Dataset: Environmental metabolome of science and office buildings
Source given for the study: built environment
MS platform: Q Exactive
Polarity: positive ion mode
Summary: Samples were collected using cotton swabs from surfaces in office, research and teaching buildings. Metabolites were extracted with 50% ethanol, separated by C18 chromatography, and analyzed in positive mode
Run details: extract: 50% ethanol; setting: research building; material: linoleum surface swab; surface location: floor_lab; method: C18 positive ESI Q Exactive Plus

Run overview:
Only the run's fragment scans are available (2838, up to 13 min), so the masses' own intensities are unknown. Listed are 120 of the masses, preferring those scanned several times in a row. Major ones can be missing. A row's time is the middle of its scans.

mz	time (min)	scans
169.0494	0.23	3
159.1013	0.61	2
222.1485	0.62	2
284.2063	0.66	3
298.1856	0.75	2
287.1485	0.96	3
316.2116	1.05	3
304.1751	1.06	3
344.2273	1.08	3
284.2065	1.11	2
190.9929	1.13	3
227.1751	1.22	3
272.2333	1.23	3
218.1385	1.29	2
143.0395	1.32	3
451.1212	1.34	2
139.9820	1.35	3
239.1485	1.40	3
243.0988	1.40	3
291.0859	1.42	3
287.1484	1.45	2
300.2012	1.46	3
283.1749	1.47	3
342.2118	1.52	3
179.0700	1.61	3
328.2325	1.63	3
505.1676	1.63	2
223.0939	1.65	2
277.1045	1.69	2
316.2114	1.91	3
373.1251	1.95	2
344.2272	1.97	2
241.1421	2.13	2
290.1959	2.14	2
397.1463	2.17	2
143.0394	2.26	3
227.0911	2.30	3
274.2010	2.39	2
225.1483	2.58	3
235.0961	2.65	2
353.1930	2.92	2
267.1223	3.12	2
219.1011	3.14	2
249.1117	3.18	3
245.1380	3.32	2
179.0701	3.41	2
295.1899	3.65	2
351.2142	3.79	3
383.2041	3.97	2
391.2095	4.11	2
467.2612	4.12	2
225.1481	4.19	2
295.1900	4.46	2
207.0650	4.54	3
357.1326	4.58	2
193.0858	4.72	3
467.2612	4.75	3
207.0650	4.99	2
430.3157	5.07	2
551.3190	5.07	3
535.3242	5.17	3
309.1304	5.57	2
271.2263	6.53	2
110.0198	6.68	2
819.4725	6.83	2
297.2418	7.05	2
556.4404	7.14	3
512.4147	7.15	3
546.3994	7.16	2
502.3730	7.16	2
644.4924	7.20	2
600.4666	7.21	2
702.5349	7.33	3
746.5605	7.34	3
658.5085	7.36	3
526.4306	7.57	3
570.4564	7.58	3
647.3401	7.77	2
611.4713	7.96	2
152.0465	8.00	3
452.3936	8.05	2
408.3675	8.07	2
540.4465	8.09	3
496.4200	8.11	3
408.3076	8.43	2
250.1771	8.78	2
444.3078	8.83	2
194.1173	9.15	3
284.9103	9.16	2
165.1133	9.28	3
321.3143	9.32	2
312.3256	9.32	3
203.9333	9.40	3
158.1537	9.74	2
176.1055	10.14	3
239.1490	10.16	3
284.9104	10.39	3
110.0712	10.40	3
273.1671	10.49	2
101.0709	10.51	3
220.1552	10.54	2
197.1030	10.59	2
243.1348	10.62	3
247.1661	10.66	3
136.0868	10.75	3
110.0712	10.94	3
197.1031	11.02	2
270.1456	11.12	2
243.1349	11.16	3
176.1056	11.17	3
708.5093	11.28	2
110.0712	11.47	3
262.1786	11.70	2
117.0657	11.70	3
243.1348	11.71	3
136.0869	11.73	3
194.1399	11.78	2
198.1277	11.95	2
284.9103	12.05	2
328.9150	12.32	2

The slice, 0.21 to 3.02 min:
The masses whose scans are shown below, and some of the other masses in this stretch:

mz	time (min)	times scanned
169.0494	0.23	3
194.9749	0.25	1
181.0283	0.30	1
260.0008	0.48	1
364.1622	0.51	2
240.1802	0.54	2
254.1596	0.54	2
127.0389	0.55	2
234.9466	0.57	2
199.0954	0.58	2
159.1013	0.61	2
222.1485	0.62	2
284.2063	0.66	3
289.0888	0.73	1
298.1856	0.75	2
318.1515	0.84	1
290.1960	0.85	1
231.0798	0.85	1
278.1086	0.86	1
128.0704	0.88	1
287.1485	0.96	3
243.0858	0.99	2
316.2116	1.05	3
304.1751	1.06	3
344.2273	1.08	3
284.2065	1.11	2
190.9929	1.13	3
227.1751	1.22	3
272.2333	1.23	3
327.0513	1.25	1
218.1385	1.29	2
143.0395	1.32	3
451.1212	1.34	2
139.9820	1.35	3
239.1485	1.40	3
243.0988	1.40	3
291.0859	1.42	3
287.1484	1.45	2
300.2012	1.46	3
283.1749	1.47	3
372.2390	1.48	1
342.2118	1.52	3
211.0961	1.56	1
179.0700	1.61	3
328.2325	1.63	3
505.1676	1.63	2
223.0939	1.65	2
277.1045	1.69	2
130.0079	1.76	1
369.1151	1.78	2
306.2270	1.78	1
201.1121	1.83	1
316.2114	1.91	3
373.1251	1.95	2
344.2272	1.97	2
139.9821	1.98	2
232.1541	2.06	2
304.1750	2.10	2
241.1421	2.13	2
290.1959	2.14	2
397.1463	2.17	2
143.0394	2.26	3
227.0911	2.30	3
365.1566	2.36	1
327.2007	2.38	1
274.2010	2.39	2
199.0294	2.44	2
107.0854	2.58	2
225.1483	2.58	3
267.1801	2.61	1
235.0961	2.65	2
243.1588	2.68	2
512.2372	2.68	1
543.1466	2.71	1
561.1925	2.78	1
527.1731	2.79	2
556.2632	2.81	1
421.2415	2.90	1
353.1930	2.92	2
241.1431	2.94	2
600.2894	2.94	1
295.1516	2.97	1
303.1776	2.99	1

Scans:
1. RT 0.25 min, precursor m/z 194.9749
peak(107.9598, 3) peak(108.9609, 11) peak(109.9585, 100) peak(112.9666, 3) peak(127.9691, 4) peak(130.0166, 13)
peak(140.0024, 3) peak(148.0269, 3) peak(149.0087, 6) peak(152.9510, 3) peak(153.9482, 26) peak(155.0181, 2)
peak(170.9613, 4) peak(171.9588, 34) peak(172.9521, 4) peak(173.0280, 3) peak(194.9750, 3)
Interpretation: Likely inorganic or metal-containing ion.

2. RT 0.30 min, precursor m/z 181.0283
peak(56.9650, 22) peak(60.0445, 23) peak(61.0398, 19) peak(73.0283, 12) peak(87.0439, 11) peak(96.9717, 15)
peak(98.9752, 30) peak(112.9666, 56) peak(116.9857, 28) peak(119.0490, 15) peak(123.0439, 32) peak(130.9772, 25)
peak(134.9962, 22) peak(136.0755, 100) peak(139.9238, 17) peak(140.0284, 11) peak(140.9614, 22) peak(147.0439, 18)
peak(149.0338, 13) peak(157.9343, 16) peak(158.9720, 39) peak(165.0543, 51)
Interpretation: Neutral losses: C5H8 to 112.9666. Low-mass fragments fit 87.0439 C4H7O2+, 73.0283 C3H5O2+, 60.0445 C2H6NO+.

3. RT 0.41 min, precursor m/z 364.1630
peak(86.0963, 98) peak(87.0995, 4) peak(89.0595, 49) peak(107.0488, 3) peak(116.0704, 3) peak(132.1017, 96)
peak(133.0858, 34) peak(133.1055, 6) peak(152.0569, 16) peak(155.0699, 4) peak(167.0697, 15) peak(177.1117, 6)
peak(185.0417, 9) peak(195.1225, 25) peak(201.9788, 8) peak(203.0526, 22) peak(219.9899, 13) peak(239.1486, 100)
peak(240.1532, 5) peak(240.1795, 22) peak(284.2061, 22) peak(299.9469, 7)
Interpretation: Neutral losses: SO3 to 284.2061. Low-mass fragments fit 133.0858 C6H13O3+, 132.1017 C6H14NO2+, 89.0595 C4H9O2+, 86.0963 C5H12N+. Often a marker: 133.0858 (polyethylene glycol unit), 89.0595 (polyethylene glycol unit), 86.0963 (leucine or isoleucine immonium); isomers are possible. Tentative formulas, best first: C14H27N3O6P+, score 0.19.

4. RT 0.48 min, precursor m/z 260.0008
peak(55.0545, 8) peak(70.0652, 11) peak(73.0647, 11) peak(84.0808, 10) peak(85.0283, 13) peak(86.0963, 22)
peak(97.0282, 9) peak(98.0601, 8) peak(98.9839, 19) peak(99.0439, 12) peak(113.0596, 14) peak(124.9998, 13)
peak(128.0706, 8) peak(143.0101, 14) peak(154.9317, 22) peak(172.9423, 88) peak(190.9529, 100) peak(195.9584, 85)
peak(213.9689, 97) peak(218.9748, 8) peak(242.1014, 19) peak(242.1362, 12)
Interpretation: Likely inorganic or metal-containing ion. A better scan would help confirm this.

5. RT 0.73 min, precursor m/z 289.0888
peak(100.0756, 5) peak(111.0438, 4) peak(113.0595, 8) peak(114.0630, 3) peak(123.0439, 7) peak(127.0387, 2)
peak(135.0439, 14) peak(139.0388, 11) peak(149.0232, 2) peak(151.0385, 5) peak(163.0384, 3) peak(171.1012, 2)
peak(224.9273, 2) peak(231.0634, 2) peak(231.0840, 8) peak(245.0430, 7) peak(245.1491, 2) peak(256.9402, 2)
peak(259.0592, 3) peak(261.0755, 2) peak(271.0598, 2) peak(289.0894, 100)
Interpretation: Best ion formula, uncertain: C10H18NaO8+. Another ion of the same compound would help confirm this.
Fragment ions:
  111.0438 = C6H7O2+
  113.0595 = C6H9O2+
  123.0439 = C7H7O2+
  127.0387 = C6H7O3+
  135.0439 = C8H7O2+
  139.0388 = C7H7O3+
  149.0232 = C8H5O3+
  151.0385 = C8H7O3+
  163.0384 = C9H7O3+
  171.1012 = C9H15O3+
  231.0840 = C8H16NaO6+ (C2H2O2 lost)
  289.0894 = C10H18NaO8+ (precursor)

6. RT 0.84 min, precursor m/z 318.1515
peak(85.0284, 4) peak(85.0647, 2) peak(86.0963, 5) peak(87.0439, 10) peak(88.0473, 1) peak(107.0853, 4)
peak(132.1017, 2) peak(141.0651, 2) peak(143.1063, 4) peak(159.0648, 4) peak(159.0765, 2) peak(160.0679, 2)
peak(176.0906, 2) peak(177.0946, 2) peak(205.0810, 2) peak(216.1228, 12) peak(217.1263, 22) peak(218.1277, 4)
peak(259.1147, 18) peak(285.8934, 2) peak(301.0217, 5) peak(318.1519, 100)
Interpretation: Low-mass fragments fit 143.1063 C8H15O2+, 141.0651 C6H9N2O2+, 132.1017 C6H14NO2+, 107.0853 C8H11+, 87.0439 C4H7O2+, 86.0963 C5H12N+, 85.0647 C5H9O+, 85.0284 C4H5O2+. Often a marker: 86.0963 (leucine or isoleucine immonium); isomers are possible.

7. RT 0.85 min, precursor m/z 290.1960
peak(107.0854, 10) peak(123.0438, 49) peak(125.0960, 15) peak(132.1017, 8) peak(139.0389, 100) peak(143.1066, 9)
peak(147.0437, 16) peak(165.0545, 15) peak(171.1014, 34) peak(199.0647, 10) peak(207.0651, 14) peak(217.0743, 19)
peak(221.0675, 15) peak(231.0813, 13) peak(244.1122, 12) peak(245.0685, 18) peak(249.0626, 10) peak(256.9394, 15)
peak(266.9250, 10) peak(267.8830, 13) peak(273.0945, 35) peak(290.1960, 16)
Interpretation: Best ion formula, uncertain: C14H28NO5+. The call may need more than this one scan.
Fragment ions:
  107.0854 = C8H11+
  123.0438 = C7H7O2+
  125.0960 = C8H13O+
  139.0389 = C7H7O3+
  143.1066 = C8H15O2+
  147.0437 = C9H7O2+
  171.1014 = C9H15O3+
  290.1960 = C14H28NO5+ (precursor)

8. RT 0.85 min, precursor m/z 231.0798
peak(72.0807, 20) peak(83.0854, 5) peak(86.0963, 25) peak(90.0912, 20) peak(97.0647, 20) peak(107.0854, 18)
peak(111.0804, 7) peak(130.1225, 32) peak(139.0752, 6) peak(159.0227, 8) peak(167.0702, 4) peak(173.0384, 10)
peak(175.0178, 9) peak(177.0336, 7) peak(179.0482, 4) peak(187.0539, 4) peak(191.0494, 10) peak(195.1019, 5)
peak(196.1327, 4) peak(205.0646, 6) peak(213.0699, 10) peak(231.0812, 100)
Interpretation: Neutral losses: H2O to 213.0699, C4H8 to 175.0178. Low-mass fragments fit 111.0804 C7H11O+, 107.0854 C8H11+, 97.0647 C6H9O+, 90.0912 C4H12NO+, 86.0963 C5H12N+, 83.0854 C6H11+, 72.0807 C4H10N+. Often a marker: 86.0963 (leucine or isoleucine immonium); isomers are possible.

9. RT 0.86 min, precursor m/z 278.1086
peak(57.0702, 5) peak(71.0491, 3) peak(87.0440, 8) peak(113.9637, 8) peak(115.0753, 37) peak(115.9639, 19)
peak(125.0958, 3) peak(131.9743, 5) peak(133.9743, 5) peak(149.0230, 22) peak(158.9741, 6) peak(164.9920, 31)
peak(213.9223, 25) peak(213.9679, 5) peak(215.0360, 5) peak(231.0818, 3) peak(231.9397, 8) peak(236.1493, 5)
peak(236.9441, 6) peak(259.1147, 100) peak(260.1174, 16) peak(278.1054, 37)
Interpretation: Low-mass fragments fit 57.0702 C4H9+.

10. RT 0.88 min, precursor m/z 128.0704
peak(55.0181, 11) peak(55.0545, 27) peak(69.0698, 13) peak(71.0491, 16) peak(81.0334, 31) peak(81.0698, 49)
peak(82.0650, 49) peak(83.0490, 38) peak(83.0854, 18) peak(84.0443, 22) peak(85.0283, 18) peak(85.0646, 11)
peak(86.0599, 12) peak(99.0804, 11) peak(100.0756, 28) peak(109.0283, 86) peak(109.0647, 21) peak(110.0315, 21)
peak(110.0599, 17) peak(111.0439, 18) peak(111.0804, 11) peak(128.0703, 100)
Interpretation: Ion formula C6H10NO2+; adduct and structure open.
Fragment ions:
  55.0181 = C3H3O+ (C3H7NO lost)
  55.0545 = C4H7+ (C2H3NO2 lost)
  69.0698 = C5H9+ (CHNO2 lost)
  71.0491 = C4H7O+ (C2H3NO lost)
  81.0334 = C5H5O+ (CH5NO lost)
  82.0650 = C5H8N+ (CH2O2 lost)
  83.0490 = C5H7O+ (CH3NO lost)
  84.0443 = C4H6NO+ (C2H4O lost)
  85.0283 = C4H5O2+ (C2H5N lost)
  85.0646 = C5H9O+ (HNCO lost)
  86.0599 = C4H8NO+ (C2H2O lost)
  100.0756 = C5H10NO+ (CO lost)
  110.0599 = C6H8NO+ (H2O lost)
  111.0439 = C6H7O2+ (NH3 lost)
  128.0703 = C6H10NO2+ (precursor)

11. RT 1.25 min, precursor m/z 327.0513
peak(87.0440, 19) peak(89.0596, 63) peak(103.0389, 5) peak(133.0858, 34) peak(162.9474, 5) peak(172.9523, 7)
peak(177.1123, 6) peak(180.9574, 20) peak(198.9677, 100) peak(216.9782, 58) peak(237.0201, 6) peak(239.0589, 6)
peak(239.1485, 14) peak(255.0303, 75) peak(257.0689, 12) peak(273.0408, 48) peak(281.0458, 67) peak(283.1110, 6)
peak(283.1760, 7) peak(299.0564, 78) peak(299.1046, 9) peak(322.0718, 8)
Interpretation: Neutral losses: CO to 299.0564, CH2O2 to 281.0458. Low-mass fragments fit 103.0389 C4H7O3+, 89.0596 C4H9O2+, 87.0440 C4H7O2+. Often a marker: 89.0596 (polyethylene glycol unit); isomers are possible.

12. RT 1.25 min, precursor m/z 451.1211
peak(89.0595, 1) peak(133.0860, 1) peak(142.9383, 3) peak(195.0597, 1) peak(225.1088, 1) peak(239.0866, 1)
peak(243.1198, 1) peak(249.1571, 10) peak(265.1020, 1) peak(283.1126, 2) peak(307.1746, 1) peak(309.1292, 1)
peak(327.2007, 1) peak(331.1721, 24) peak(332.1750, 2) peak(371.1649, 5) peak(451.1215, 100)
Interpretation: Neutral losses: SO3 to 371.1649. Low-mass fragments fit 89.0595 C4H9O2+.

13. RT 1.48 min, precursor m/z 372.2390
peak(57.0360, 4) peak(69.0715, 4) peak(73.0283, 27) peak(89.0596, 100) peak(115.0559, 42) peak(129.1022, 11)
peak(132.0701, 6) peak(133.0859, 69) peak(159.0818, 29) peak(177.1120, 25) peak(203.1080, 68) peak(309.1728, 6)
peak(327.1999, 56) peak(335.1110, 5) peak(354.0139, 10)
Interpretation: Low-mass fragments fit 133.0859 C6H13O3+, 129.1022 C6H13N2O+, 89.0596 C4H9O2+, 73.0283 C3H5O2+. Often a marker: 133.0859 (polyethylene glycol unit), 89.0596 (polyethylene glycol unit); isomers are possible.

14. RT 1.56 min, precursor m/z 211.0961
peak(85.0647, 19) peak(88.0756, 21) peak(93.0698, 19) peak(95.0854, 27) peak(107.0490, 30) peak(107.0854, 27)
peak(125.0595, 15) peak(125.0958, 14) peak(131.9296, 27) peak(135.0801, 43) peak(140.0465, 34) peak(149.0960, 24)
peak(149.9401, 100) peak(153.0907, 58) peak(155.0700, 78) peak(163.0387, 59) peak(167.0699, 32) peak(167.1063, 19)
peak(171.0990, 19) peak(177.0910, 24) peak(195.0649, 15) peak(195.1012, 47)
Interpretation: Likely formula C11H14O4 ([M+H]+, ion C11H15O4+).
Fragment ions:
  85.0647 = C5H9O+
  93.0698 = C7H9+
  95.0854 = C7H11+
  107.0490 = C7H7O+
  107.0854 = C8H11+
  125.0595 = C7H9O2+ (C4H6O2 lost)
  125.0958 = C8H13O+ (C3H2O3 lost)
  135.0801 = C9H11O+ (C2H4O3 lost)
  140.0465 = C7H8O3+•
  149.0960 = C10H13O+ (CH2O3 lost)
  153.0907 = C9H13O2+ (C2H2O2 lost)
  155.0700 = C8H11O3+ (C3H4O lost)
  163.0387 = C9H7O3+
  167.0699 = C9H11O3+ (C2H4O lost)
  167.1063 = C10H15O2+ (CO2 lost)
  195.0649 = C10H11O4+ (CH4 lost)

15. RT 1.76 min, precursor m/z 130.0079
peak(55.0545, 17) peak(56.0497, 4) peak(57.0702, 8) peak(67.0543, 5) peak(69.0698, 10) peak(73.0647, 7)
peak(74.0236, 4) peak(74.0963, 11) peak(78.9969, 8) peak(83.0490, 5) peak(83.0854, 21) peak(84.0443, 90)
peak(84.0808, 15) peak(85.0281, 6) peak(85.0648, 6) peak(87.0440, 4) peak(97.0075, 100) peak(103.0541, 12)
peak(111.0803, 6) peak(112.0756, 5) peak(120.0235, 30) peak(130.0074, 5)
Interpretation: Low-mass fragments fit 85.0281 C4H5O2+.

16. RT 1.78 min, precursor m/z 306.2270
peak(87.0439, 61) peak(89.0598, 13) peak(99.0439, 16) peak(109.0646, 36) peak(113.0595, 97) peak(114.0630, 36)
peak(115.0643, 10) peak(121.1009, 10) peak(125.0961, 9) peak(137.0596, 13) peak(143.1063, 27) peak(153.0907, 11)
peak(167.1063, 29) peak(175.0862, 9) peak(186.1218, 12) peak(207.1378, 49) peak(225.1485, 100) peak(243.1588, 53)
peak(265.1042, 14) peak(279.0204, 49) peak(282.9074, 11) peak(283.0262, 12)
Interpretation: Likely formula C15H28O5 ([M+NH4]+, ion C15H32NO5+). A better scan would help confirm this.
Fragment ions:
  87.0439 = C4H7O2+
  89.0598 = C4H9O2+
  99.0439 = C5H7O2+
  109.0646 = C7H9O+
  113.0595 = C6H9O2+
  121.1009 = C9H13+
  125.0961 = C8H13O+
  137.0596 = C8H9O2+
  143.1063 = C8H15O2+
  153.0907 = C9H13O2+
  167.1063 = C10H15O2+
  207.1378 = C13H19O2+
  225.1485 = C13H21O3+
  243.1588 = C13H23O4+

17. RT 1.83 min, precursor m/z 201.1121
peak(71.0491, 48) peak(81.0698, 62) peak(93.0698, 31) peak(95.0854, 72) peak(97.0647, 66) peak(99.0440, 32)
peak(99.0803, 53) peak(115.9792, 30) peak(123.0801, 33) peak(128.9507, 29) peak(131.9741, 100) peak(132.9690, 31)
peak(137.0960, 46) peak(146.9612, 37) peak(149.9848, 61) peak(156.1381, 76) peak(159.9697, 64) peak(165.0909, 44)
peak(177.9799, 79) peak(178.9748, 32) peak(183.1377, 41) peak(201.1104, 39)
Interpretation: Best ion formula, uncertain: C10H17O4+.

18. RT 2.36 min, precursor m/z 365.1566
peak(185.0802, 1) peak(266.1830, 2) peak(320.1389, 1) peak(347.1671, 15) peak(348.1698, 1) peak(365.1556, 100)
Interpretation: Best ion formula, uncertain: C14H30KO8+. Another ion of the same compound would help confirm this.

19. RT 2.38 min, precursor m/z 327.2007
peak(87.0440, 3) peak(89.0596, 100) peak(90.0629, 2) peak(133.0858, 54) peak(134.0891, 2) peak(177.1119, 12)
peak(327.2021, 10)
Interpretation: Best structure, with high confidence: heptaethylene glycol, OCCOCCOCCOCCOCCOCCOCCO (C14H30O8, [M+H]+). Likely class: Organooxygen compounds.
Fragment ions:
  89.0596 = C4H9O2+ from *CCOCCO
  133.0858 = C6H13O3+ from *CCOCCOCCO
  177.1119 = C8H17O4+ from *CCOCCOCCOCCO
  327.2021 = C14H31O8+ (precursor)
Ranked candidates for C14H30O8 [M+H]+:
  98% heptaethylene glycol, OCCOCCOCCOCCOCCOCCOCCO
  2% not listed

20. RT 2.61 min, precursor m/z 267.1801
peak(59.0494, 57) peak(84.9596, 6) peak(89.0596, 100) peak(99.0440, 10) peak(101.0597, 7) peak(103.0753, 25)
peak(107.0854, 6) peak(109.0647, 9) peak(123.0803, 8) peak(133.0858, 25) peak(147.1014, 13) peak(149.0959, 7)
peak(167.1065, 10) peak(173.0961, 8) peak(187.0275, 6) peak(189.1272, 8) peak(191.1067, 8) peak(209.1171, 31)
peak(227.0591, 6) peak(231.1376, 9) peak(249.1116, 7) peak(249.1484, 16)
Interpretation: Best ion formula, uncertain: C12H27O6+.
Fragment ions:
  59.0494 = C3H7O+
  89.0596 = C4H9O2+
  99.0440 = C5H7O2+
  101.0597 = C5H9O2+
  103.0753 = C5H11O2+
  107.0854 = C8H11+
  109.0647 = C7H9O+
  123.0803 = C8H11O+
  133.0858 = C6H13O3+
  147.1014 = C7H15O3+
  149.0959 = C10H13O+
  167.1065 = C10H15O2+

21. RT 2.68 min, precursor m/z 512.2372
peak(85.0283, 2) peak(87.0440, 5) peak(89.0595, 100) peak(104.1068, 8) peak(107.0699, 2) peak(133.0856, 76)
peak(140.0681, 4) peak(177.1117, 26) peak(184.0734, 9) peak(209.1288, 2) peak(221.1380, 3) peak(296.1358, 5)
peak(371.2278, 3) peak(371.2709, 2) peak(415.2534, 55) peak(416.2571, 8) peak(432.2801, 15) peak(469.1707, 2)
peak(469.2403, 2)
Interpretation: [M+NH4]+ of C18H38O13S, probably O=S(=O)(O)OCCOCCOCCOCCOCCOCCOCCOCCOCCO. Likely class: Organic sulfuric acids and derivatives.
Fragment ions:
  87.0440 = C4H7O2+
  89.0595 = C4H9O2+ from *CCOCCO
  133.0856 = C6H13O3+ from *CCOCCOCCO
  177.1117 = C8H17O4+ from *CCOCCOCCOCCO
  415.2534 = C18H39O10+ from *OCCOCCOCCOCCOCCOCCOCCOCCOCCO
Ranked candidates for C18H38O13S [M+NH4]+:
  71% O=S(=O)(O)OCCOCCOCCOCCOCCOCCOCCOCCOCCO
  29% not listed

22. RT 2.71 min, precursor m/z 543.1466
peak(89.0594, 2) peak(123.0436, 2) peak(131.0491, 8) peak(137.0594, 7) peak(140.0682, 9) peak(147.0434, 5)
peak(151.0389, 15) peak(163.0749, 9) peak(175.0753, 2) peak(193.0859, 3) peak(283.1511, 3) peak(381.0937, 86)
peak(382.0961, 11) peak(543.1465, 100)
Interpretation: Likely formula C25H28O12 ([M+Na]+, ion C25H28NaO12+).
Fragment ions:
  131.0491 = C9H7O+
  137.0594 = C8H9O2+
  147.0434 = C9H7O2+
  151.0389 = C8H7O3+
  163.0749 = C10H11O2+
  381.0937 = C19H18NaO7+
  543.1465 = C25H28NaO12+ (precursor)

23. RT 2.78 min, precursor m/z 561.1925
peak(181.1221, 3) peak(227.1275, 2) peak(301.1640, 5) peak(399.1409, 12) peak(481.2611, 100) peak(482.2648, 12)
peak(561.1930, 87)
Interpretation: Likely formula C26H34O12 ([M+Na]+, ion C26H34NaO12+). Some main peaks are unassigned, so the spectrum may be mixed.

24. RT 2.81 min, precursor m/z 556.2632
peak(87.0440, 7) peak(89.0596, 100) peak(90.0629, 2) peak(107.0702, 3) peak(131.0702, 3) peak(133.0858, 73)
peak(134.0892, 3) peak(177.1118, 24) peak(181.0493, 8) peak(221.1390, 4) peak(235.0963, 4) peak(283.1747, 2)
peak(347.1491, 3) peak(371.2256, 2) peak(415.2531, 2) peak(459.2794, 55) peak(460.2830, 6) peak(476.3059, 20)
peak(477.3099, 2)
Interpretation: Tentatively O=S(=O)(O)OCCOCCOCCOCCOCCOCCOCCOCCOCCOCCO (C20H42O14S, [M+NH4]+). Likely class: Organic sulfuric acids and derivatives.
Fragment ions:
  87.0440 = C4H7O2+
  89.0596 = C4H9O2+
  133.0858 = C6H13O3+
  177.1118 = C8H17O4+
  181.0493 = C9H9O4+
  459.2794 = C20H43O11+ (H3NO3S lost)
Ranked candidates for C20H42O14S [M+NH4]+:
  65% O=S(=O)(O)OCCOCCOCCOCCOCCOCCOCCOCCOCCOCCO
  35% not listed

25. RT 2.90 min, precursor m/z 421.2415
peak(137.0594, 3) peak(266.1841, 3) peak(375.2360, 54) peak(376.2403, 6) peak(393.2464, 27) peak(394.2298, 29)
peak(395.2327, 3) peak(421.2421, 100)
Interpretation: Likely formula C19H34N4O5 ([M+Na]+, ion C19H34N4NaO5+). Another ion of the same compound would help confirm this.
Fragment ions:
  137.0594 = C8H9O2+
  266.1841 = C12H25N3NaO2+
  375.2360 = C18H32N4NaO3+ (CH2O2 lost)
  393.2464 = C18H34N4NaO4+ (CO lost)
  394.2298 = C18H33N3NaO5+ (HCN lost)
  421.2421 = C19H34N4NaO5+ (precursor)

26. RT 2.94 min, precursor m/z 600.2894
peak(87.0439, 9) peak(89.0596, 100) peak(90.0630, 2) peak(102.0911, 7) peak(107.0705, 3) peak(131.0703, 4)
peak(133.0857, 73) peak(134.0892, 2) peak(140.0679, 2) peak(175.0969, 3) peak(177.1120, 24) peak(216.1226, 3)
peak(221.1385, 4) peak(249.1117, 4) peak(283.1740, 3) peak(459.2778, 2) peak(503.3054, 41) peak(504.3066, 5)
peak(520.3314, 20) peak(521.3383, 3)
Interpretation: Tentatively O=S(=O)(O)OCCOCCOCCOCCOCCOCCOCCOCCOCCOCCOCCO (C22H46O15S, [M+NH4]+).
Fragment ions:
  87.0439 = C4H7O2+
  89.0596 = C4H9O2+
  133.0857 = C6H13O3+
  177.1120 = C8H17O4+
  221.1385 = C10H21O5+
  249.1117 = C14H17O4+
  503.3054 = C22H47O12+ (H3NO3S lost)
Ranked candidates for C22H46O15S [M+NH4]+:
  67% O=S(=O)(O)OCCOCCOCCOCCOCCOCCOCCOCCOCCOCCOCCO
  33% not listed

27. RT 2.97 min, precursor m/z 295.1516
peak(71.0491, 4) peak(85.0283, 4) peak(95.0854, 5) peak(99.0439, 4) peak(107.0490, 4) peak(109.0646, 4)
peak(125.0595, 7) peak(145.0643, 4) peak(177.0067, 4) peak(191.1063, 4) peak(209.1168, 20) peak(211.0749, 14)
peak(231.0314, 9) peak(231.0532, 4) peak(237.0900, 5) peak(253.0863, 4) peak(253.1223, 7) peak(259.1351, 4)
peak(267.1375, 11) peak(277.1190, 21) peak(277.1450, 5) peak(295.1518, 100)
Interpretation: Ion formula C14H24NaO5+; adduct and structure open. Another ion of the same compound would help confirm this.
Fragment ions:
  71.0491 = C4H7O+
  85.0283 = C4H5O2+
  95.0854 = C7H11+
  99.0439 = C5H7O2+
  107.0490 = C7H7O+
  109.0646 = C7H9O+
  125.0595 = C7H9O2+
  145.0643 = C10H9O+
  191.1063 = C12H15O2+
  209.1168 = C12H17O3+
  295.1518 = C14H24NaO5+ (precursor)

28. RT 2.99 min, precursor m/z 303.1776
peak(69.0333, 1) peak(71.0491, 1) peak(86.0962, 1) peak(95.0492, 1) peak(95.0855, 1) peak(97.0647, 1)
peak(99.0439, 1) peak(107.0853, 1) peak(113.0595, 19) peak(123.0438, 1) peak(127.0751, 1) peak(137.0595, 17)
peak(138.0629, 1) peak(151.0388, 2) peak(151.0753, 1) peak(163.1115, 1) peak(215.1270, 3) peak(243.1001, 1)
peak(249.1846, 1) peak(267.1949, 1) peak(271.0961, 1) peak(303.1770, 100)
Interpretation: Best ion formula, uncertain: C11H23N6O4+. A better scan would help confirm this.
Fragment ions:
  69.0333 = C4H5O+
  86.0962 = C5H12N+
  99.0439 = C5H7O2+
  113.0595 = C6H9O2+
  123.0438 = C7H7O2+
  303.1770 = C11H23N6O4+ (precursor)

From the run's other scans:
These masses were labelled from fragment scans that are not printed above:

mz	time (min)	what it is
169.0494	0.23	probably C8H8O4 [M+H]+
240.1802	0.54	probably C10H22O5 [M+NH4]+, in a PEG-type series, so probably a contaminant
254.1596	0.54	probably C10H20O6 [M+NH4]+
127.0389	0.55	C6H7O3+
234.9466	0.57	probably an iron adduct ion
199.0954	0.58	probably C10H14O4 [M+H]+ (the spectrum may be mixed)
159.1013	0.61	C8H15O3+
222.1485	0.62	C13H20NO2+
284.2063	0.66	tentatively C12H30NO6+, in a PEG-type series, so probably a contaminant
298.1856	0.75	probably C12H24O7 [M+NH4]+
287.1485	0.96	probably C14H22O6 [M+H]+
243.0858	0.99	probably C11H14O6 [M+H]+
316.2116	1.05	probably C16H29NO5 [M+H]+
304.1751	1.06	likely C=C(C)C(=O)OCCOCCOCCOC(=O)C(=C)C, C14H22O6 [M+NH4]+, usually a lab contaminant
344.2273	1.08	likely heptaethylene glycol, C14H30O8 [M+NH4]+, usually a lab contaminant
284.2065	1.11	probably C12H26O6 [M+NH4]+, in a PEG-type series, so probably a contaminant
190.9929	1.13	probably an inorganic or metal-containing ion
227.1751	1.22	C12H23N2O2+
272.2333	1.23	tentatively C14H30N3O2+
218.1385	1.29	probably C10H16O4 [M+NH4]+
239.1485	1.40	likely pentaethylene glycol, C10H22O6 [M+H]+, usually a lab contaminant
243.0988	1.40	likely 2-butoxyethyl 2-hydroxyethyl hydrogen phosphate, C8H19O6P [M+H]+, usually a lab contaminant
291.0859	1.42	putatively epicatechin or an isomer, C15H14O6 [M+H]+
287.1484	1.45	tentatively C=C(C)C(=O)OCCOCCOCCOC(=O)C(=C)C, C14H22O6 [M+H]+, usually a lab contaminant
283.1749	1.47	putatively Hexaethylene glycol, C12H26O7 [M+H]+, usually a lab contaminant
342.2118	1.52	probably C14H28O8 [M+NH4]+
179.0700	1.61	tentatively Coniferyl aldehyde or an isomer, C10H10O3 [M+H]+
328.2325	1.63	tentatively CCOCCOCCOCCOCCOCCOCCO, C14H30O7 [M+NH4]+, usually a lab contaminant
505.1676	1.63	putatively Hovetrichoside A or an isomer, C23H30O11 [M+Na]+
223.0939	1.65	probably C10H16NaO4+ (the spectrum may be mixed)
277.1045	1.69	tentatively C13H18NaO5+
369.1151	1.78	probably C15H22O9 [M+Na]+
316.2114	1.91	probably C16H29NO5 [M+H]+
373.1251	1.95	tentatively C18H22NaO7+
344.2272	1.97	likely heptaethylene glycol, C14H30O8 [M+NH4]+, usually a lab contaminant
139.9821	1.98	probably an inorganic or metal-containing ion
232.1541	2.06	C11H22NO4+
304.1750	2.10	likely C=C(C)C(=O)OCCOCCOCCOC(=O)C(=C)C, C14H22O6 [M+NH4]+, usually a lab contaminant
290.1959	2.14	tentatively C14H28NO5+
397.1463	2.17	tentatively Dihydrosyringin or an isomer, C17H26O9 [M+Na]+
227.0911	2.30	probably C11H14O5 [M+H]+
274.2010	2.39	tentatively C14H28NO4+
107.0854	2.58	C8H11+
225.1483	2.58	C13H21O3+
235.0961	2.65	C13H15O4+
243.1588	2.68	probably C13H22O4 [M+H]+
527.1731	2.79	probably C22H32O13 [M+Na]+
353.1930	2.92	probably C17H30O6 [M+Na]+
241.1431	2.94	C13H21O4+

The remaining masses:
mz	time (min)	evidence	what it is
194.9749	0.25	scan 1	probably an inorganic or metal-containing ion
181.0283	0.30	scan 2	unknown
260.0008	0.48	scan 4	probably an inorganic or metal-containing ion
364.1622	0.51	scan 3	unknown
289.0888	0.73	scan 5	tentatively C10H18NaO8+
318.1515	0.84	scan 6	unknown
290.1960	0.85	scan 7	tentatively C14H28NO5+
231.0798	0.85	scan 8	unknown
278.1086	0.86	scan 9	unknown
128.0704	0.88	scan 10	C6H10NO2+
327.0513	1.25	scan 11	unknown
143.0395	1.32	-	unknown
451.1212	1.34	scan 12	unknown
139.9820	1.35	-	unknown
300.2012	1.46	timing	probably [M+NH4]+ of the molecule that gives 283.1749 (putatively Hexaethylene glycol), usually a lab contaminant
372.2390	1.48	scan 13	unknown
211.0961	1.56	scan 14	probably C11H14O4 [M+H]+
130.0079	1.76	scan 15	unknown
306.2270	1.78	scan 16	probably C15H28O5 [M+NH4]+
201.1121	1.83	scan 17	tentatively C10H17O4+
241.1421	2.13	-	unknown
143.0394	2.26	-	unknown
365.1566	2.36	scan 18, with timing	probably [M+K]+ of the molecule that gives 327.2007 (heptaethylene glycol), usually a lab contaminant
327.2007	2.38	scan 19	heptaethylene glycol, C14H30O8 [M+H]+, usually a lab contaminant
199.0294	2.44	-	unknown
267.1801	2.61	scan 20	tentatively C12H27O6+
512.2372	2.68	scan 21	likely O=S(=O)(O)OCCOCCOCCOCCOCCOCCOCCOCCOCCO, C18H38O13S [M+NH4]+, usually a lab contaminant
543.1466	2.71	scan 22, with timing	probably C25H28O12 [M+Na]+, though it may just be [M+K]+ of the molecule that gives 527.1731 (C22H32O13)
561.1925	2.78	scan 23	probably C26H34O12 [M+Na]+ (the spectrum may be mixed)
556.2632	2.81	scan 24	tentatively O=S(=O)(O)OCCOCCOCCOCCOCCOCCOCCOCCOCCOCCO, C20H42O14S [M+NH4]+, usually a lab contaminant
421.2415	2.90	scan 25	probably C19H34N4O5 [M+Na]+
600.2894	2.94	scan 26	tentatively O=S(=O)(O)OCCOCCOCCOCCOCCOCCOCCOCCOCCOCCOCCO, C22H46O15S [M+NH4]+, usually a lab contaminant
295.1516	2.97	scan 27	probably C14H24NaO5+
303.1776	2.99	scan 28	tentatively C11H23N6O4+

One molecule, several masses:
- At 1.47 min, 2 masses probably come from one molecule, putatively Hexaethylene glycol (C12H26O7), usually a lab contaminant: 283.1749 [M+H]+ and 300.2012 [M+NH4]+.
- At 2.38 min, 2 masses probably come from one molecule, heptaethylene glycol (C14H30O8), usually a lab contaminant: 327.2007 [M+H]+ and 365.1566 [M+K]+.